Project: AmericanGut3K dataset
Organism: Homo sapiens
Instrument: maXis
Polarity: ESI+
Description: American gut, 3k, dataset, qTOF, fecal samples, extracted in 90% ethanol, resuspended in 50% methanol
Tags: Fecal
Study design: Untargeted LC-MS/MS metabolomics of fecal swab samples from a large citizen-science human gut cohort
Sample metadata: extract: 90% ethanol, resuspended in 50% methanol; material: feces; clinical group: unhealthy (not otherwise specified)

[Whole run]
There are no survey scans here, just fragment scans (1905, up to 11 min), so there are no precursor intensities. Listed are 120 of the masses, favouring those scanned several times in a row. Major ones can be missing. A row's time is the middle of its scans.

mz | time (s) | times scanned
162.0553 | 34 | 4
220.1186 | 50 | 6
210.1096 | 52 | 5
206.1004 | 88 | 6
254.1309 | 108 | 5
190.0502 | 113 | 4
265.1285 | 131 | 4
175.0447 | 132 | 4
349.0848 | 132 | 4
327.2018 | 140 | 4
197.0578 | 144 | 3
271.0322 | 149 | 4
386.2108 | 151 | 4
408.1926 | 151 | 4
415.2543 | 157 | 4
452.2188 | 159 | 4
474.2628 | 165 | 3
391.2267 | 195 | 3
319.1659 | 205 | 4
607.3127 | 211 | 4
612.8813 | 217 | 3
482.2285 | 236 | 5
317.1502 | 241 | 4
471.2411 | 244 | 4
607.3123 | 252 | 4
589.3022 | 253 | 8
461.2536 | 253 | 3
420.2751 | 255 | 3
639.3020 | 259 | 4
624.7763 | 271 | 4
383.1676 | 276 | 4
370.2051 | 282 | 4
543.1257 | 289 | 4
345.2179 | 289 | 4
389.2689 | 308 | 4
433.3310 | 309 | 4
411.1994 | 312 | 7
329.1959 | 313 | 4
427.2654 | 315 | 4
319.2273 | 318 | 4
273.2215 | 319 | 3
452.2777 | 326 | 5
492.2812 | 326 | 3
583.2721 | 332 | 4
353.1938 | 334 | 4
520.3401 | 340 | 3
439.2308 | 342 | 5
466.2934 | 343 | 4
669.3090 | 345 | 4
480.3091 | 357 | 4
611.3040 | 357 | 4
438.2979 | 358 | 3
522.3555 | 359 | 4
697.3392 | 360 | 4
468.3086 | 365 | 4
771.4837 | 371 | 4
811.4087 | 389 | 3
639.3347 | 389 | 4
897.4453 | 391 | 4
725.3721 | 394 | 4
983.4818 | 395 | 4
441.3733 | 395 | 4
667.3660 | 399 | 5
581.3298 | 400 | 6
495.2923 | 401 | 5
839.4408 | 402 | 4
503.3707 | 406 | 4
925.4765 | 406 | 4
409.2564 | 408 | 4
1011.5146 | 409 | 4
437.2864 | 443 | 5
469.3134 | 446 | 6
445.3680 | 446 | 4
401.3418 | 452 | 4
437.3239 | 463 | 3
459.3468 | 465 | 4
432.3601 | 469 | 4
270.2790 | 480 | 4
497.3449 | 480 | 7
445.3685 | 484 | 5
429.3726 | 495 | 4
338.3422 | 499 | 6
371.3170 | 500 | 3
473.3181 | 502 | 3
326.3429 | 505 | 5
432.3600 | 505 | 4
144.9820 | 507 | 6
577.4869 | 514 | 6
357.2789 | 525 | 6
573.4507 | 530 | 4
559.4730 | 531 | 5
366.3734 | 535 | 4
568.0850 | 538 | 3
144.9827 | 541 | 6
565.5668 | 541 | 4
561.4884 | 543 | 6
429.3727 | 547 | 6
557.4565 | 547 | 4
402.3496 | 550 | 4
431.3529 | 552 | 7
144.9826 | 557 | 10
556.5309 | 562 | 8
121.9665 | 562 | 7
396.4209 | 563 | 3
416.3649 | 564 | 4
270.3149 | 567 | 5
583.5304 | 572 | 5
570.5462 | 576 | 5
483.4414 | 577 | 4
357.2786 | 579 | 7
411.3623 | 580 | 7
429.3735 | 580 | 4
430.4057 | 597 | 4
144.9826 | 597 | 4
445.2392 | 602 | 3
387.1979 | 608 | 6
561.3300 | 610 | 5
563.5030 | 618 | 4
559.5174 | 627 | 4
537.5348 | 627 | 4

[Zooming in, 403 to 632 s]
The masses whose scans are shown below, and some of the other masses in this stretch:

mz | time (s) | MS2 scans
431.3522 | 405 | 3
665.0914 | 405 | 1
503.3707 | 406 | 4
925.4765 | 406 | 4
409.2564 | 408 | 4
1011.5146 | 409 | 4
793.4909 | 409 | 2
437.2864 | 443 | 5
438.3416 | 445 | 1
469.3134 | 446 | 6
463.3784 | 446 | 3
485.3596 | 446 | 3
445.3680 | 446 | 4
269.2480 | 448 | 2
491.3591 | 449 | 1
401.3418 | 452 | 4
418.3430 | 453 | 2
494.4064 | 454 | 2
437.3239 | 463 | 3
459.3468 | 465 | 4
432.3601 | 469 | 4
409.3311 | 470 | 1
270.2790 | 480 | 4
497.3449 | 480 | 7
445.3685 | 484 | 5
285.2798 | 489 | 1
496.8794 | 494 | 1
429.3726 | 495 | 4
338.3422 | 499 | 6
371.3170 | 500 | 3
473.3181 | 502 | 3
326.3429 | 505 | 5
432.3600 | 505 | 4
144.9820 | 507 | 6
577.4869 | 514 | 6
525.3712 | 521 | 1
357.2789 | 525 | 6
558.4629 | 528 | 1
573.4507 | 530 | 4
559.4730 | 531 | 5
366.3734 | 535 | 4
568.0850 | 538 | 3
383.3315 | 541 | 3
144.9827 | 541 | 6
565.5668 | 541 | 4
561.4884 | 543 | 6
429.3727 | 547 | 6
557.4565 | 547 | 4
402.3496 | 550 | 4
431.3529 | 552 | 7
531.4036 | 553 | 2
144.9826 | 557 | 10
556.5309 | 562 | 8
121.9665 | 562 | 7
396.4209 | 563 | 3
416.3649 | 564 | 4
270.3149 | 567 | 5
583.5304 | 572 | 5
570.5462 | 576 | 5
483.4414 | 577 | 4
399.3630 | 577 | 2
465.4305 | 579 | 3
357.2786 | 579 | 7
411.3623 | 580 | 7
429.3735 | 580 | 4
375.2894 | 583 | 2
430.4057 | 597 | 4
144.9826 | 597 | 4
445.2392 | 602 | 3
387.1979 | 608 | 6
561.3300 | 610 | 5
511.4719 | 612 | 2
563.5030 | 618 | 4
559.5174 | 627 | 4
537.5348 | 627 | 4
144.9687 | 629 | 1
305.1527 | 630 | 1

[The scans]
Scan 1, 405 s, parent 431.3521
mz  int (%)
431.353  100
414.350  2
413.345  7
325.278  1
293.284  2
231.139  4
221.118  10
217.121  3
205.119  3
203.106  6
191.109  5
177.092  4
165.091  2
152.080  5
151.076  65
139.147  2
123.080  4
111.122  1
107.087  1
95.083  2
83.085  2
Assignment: Peaks explained: 231.139 C15H19O2+, 221.118 C13H17O3+, 203.106 C13H15O2+, 151.076 C9H11O2+. Composition C28H47O3+; not identified further. Confidence 1.00. Likely class: Prenol lipids.

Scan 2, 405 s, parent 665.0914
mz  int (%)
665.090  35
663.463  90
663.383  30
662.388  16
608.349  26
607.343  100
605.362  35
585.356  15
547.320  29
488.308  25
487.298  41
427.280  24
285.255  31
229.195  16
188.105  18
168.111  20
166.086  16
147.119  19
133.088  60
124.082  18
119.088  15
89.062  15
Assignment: No formula scored well. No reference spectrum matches.

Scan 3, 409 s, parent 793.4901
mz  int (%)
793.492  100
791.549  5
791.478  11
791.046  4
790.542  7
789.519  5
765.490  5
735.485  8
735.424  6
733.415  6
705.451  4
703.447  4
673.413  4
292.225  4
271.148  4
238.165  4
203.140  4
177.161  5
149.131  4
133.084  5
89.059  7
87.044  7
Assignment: Tentative composition C38H74NaO15+. Another ion of the same compound would help confirm this.

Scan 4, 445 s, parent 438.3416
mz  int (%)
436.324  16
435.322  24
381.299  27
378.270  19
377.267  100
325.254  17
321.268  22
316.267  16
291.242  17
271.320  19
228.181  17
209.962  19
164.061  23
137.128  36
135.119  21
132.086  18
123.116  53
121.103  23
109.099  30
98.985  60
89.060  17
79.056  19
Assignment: Small ions: 89.060 C4H9O2+. No formula scored well. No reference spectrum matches.

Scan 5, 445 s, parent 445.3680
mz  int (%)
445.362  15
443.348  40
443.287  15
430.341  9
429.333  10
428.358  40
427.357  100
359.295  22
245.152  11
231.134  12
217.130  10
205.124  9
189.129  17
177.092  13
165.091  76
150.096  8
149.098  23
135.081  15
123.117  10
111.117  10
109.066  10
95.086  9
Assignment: Mass differences fit H2O to 427.357. Assigned ions: 427.357 C29H47O2+, 359.295 C24H39O2+, 245.152 C16H21O2+, 165.091 C10H13O2+, 135.081 C9H11O+, 111.117 C8H15+. Likely formula C29H48O3 ([M+H]+, ion C29H49O3+). Confidence 0.84. Likely class: Prenol lipids.
Candidates for C29H48O3 [M+H]+, with the chance of each:
- Cc1c(C)c2c(c(C=O)c1O)CCC(C)(CCCC(C)CCCC(C)CCCC(C)C)O2 0.05
- Cc1c(C)c2c(c(C)c1O)CCC(C)(CCCC(C)CCCC(C)CCCC(C)C=O)O2 (in silico) 0.04
- Cc1c(C)c2c(c(C)c1O)CC(=O)C(C)(CCCC(C)CCCC(C)CCCC(C)C)O2 0.04
- none of these 0.87

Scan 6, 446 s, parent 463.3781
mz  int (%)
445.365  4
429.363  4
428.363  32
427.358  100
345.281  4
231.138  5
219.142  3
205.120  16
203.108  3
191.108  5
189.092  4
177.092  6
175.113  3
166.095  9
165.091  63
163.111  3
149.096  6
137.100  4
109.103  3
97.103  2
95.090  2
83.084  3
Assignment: Mass differences fit 2 H2O to 427.358. [M+H]+ of C29H50O4; a weak lead is Cc1c(C)c2c(c(C)c1O)CCC(C)(CCCC(C)CCCC(C)(O)CCCC(C)(C)O)O2 or something close to it. Confidence 0.51. Likely class: Prenol lipids.
Candidates for C29H50O4 [M+H]+, with the chance of each:
- Cc1c(C)c2c(c(C)c1O)CCC(C)(CCCC(C)CCCC(C)(O)CCCC(C)(C)O)O2 0.37
- CC1=C(C)C(=O)C(CCC(C)(O)CCCC(C)CCCC(C)CCCC(C)(C)O)=C(C)C1=O 0.10
- Cc1c(C)c2c(c(C)c1O)CCC(C)(CCCC(C)CC(O)CC(C)CCCC(C)(C)O)O2 0.09
- Cc1c(C)c2c(c(C)c1O)CC(O)C(C)(CCCC(C)CCCC(C)CCCC(C)CO)O2 (in silico) 0.04
- none of these 0.40

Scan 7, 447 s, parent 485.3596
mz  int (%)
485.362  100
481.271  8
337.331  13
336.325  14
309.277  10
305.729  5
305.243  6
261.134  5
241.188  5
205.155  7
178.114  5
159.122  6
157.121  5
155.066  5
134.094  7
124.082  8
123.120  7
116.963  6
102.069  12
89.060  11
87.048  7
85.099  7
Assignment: Comes out with scan 6, and together they fit one molecule, C29H50O4, as [M+H]+ there and [M+Na]+ here. Without that clue: Tentative composition C31H49O4+. This scan alone may not settle the call.

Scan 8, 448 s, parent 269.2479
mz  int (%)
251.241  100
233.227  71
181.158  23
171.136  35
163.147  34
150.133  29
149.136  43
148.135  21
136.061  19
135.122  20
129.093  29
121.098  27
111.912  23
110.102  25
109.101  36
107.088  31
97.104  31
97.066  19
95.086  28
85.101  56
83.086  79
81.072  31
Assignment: Mass differences fit 2 H2O to 233.227. Fragment formulas: 233.227 C17H29+, 85.101 C6H13+, 83.086 C6H11+. Composition C17H33O2+; not identified further. Some main peaks are unassigned, so the spectrum may be mixed.

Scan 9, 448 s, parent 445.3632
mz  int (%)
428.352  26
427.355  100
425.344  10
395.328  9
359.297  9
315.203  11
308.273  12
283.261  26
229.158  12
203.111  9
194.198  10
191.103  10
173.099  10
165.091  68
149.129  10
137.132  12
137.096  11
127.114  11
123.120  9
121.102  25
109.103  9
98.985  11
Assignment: Appears at about the same time as scan 6, and together they fit one molecule, C29H50O4, as [M+H]+ there and [M+H-H2O]+ here. From this scan alone: Peaks explained: 283.261 C18H35O2+, 165.091 C10H13O2+. Tentative composition C24H49N2O5+.

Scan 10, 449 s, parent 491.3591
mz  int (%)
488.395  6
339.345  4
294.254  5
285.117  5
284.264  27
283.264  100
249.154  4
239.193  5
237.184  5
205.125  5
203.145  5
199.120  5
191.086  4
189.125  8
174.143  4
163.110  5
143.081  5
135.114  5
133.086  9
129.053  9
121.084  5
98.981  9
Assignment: Fragment formulas: 283.264 C18H35O2+, 237.184 C15H25O2+, 191.086 C15H11+, 129.053 C6H9O3+. Tentative composition C26H51O8+. Confidence 0.63.
Candidates for C26H50O8 [M+H]+, with the chance of each:
- CCCCCCCCCCCCCCCC(=O)OCCOCCOCCOCCOCC(=O)O 0.10
- 2,3,4,5,6-pentahydroxyhexyl (Z)-11-nonoxyundec-8-enoate, CCCCCCCCCOCCC=CCCCCCCC(=O)OCC(O)C(O)C(O)C(O)CO 0.04
- none of these 0.86

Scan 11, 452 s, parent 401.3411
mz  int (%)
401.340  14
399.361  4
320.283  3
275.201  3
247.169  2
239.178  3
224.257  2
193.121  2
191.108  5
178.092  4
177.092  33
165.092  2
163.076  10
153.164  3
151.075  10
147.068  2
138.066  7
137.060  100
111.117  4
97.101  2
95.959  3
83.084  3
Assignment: Fragment formulas: 163.076 C10H11O2+, 151.075 C9H11O2+, 137.060 C8H9O2+, 111.117 C8H15+. Composition C27H45O2+; not identified further. Confidence 0.99. Likely class: Prenol lipids.

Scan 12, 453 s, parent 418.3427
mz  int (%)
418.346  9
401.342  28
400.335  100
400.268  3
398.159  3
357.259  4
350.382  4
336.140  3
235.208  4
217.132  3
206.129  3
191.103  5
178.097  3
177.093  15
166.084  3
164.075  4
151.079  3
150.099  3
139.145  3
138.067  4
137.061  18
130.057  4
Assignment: Tentative composition C25H44N3O2+. This scan alone may not settle the call.

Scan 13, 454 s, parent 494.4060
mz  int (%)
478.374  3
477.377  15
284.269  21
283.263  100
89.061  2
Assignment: Mass differences fit NH3 to 477.377. Composition C26H56NO7+; not identified further. Some main peaks are unassigned, so the spectrum may be mixed.

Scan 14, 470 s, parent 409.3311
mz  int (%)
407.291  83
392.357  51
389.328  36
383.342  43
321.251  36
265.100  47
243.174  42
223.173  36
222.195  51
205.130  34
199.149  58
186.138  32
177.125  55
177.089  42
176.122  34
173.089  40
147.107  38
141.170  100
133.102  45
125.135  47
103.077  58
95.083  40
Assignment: Tentative composition C25H45O4+. This scan alone may not settle the call. Some main peaks are unassigned, so the spectrum may be mixed.

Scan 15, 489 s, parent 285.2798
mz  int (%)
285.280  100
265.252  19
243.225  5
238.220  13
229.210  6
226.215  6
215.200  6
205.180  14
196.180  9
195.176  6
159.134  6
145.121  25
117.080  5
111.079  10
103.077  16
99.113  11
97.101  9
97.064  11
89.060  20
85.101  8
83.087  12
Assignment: Likely formula C18H36O2 ([M+H]+, ion C18H37O2+).

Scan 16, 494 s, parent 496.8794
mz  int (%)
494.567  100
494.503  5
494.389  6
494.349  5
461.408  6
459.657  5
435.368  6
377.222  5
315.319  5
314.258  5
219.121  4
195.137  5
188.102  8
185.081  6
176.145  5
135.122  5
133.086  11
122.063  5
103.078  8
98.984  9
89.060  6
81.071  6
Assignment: Small ions: 89.060 C4H9O2+. No formula scored well. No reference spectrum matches.

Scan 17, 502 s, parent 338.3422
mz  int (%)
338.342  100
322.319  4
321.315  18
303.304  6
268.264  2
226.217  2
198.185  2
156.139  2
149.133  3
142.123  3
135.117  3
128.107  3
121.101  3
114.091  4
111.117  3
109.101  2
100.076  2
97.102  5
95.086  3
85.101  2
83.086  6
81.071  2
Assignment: Losses: H3N (ammonia) to 321.315. [M+H]+ of FA 22:1 amide, C22H43NO; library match, given at the level the spectrum supports. Double-bond position and branching are not determined. Compound class: fatty acid amide.

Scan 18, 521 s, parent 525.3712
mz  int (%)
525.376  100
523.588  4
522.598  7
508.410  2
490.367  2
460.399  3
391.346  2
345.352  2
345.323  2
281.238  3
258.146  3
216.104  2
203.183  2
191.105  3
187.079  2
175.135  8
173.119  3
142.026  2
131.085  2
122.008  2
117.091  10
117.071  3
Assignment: Small ions: 131.085 C10H11+, 117.071 C9H9+. No formula scored well. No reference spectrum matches.

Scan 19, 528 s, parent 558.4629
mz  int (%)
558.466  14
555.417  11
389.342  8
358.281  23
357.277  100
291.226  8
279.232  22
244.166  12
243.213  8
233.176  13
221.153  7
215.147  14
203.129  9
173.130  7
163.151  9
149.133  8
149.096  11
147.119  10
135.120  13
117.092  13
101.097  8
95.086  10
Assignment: Small ions: 149.133 C11H17+, 101.097 C6H13O+, 95.086 C7H11+. No formula scored well. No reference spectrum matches.

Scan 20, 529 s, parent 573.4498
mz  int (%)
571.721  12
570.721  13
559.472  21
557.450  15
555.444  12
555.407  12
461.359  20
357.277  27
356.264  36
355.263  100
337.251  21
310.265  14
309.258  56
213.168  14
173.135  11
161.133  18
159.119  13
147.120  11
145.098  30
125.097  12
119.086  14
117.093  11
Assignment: Assigned ions: 461.359 C29H49O4+, 357.277 C24H37O2+, 355.263 C24H35O2+, 309.258 C23H33+. Composition C36H61O5+; not identified further. Confidence 0.91.

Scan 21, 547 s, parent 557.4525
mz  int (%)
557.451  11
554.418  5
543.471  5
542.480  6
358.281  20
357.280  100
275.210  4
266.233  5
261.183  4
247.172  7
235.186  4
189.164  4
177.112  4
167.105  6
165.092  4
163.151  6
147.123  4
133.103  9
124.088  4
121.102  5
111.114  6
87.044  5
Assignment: Tentative composition C36H61O4+. This scan alone may not settle the call. Confidence 0.80.

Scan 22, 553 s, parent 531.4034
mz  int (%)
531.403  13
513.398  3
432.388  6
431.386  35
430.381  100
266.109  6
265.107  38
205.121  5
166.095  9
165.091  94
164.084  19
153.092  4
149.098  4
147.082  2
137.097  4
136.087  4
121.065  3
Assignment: Assigned ions: 265.107 C14H17O5+, 165.091 C10H13O2+, 137.097 C9H13O+. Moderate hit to vitamin e succinate, Cc1c(C)c2c(c(C)c1OC(=O)CCC(=O)O)CCC(C)(CCCC(C)CCCC(C)CCCC(C)C)O2; C33H54O5 as [M+H]+. The formula is firmer than the structure. Branching and double-bond position are not determined by this spectrum. Belongs to Lipids and lipid-like molecules > Prenol lipids.

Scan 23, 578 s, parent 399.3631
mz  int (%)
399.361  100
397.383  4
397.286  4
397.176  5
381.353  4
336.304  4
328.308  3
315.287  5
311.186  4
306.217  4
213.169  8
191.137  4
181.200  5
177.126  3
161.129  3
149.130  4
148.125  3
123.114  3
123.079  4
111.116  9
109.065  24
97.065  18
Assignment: Likely formula C28H46O ([M+H]+, ion C28H47O+). Confidence 0.90. Likely class: Steroids and steroid derivatives.
Candidates for C28H46O [M+H]+, with the chance of each:
- CCC(C)CCCC(C)C1CCC2C3CCC4=CC(=O)CCC4(C)C3CCC12C 0.35
- campest-4-en-3-one, CC(C)C(C)CCC(C)C1CCC2C3CCC4=CC(=O)CCC4(C)C3CCC12C 0.22
- CC(C)CCCC(C)C1CCC2C3C(C)CC4=CC(=O)CCC4(C)C3CCC12C 0.05
- CCC(CCCC(C)C)C1CCC2C3CCC4=CC(=O)CCC4(C)C3CCC12C 0.03
- none of these 0.35

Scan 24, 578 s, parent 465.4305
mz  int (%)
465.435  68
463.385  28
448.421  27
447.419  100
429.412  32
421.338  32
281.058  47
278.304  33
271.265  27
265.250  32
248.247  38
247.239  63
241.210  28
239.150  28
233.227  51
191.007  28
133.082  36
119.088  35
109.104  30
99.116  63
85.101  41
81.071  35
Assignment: Mass differences fit H2O to 447.419. Small ions: 99.116 C7H15+, 85.101 C6H13+. No formula scored well. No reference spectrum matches.

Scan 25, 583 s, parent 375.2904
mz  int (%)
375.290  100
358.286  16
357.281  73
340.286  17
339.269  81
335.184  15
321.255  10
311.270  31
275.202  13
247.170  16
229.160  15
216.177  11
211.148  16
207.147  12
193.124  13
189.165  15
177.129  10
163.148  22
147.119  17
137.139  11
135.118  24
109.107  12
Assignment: Mass differences fit H2O to 357.281, 2 H2O to 339.269. Composition C24H39O3+; not identified further. This scan alone may not settle the call.

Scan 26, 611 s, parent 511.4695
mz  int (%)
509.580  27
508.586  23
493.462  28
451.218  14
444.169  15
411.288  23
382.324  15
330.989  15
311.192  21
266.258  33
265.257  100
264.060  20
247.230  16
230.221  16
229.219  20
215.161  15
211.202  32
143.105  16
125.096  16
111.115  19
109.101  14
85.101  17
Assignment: Composition C32H63O4+; not identified further. This scan alone may not settle the call. Some main peaks are unassigned, so the spectrum may be mixed.

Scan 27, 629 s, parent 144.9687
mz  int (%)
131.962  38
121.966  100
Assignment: Reads as inorganic or metal-containing ion. Confidence 0.80.

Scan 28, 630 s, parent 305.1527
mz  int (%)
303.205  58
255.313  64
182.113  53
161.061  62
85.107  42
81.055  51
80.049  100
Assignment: Tentative composition C16H22ClN4+. This scan alone may not settle the call.

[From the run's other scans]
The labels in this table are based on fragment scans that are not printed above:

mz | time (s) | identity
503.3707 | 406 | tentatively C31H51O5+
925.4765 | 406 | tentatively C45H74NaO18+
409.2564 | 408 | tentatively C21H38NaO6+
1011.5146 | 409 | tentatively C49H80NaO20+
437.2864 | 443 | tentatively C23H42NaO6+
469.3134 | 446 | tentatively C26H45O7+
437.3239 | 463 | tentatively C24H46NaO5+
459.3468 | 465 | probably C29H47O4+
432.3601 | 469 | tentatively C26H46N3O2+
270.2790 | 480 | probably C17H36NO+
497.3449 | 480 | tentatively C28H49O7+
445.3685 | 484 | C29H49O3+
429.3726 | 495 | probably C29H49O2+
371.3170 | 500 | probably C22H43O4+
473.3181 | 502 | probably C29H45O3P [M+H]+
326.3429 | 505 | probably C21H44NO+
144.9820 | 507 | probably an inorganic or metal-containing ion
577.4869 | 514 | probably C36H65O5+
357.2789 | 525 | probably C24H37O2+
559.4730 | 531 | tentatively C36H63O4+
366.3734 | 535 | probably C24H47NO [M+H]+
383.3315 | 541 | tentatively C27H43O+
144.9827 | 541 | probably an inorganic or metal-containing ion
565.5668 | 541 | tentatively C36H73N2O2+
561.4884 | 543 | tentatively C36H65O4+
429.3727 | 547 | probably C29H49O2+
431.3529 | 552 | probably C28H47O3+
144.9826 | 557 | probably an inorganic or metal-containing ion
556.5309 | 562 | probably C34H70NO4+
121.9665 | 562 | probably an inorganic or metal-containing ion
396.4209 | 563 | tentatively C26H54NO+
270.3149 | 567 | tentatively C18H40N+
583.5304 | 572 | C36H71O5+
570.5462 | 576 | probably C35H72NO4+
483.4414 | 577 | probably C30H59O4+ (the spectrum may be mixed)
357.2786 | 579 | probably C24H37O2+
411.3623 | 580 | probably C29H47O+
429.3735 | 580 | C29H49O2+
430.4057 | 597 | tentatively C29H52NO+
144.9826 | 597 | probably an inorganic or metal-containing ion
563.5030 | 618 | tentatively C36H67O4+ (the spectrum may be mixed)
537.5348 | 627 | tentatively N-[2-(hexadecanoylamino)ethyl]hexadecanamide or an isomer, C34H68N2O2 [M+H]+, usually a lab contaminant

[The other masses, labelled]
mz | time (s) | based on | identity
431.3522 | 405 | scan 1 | C28H47O3+
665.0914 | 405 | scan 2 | unknown
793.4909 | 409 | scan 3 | tentatively C38H74NaO15+, in a PEG-type series, so probably a contaminant
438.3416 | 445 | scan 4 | unknown
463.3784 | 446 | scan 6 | tentatively Cc1c(C)c2c(c(C)c1O)CCC(C)(CCCC(C)CCCC(C)(O)CCCC(C)(C)O)O2 or an isomer, C29H50O4 [M+H]+
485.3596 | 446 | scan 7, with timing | tentatively C31H49O4+, though it may just be [M+Na]+ of the molecule that gives 463.3784 (C29H50O4)
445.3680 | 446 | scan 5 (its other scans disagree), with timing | probably [M+H-H2O]+ of the molecule that gives 463.3784 (C29H50O4)
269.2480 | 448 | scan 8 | probably C17H33O2+ (the spectrum may be mixed)
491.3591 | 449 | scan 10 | tentatively C26H51O8+
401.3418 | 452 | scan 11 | C27H45O2+
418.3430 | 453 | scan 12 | tentatively C25H44N3O2+
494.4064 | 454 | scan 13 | probably C26H56NO7+ (the spectrum may be mixed)
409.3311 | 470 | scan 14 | tentatively C25H45O4+ (the spectrum may be mixed)
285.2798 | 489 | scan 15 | probably C18H36O2 [M+H]+
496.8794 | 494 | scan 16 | unknown
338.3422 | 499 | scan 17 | putatively FA 22:1 amide, C22H43NO [M+H]+, usually a lab contaminant
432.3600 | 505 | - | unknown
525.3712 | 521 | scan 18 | unknown
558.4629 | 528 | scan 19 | unknown
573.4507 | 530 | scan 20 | C36H61O5+
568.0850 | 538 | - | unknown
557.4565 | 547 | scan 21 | tentatively C36H61O4+
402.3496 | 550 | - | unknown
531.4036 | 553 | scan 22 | tentatively vitamin e succinate or an isomer, C33H54O5 [M+H]+
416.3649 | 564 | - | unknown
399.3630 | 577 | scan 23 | probably C28H46O [M+H]+
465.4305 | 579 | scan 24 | unknown
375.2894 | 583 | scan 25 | probably C24H39O3+
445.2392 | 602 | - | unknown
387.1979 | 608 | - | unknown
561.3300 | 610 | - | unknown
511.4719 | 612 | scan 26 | probably C32H63O4+ (the spectrum may be mixed)
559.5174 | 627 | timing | probably [M+Na]+ of the molecule that gives 537.5348 (tentatively N-[2-(hexadecanoylamino)ethyl]hexadecanamide or an isomer), usually a lab contaminant
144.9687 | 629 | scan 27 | probably an inorganic or metal-containing ion
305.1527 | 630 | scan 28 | tentatively C16H22ClN4+

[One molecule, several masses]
- At 446 s, 2 masses probably come from one molecule, tentatively Cc1c(C)c2c(c(C)c1O)CCC(C)(CCCC(C)CCCC(C)(O)CCCC(C)(C)O)O2 or an isomer (C29H50O4): 463.3784 [M+H]+ and 445.3680 [M+H-H2O]+.
- At 627 s, 2 masses probably come from one molecule, tentatively N-[2-(hexadecanoylamino)ethyl]hexadecanamide or an isomer (C34H68N2O2), usually a lab contaminant: 537.5348 [M+H]+ and 559.5174 [M+Na]+.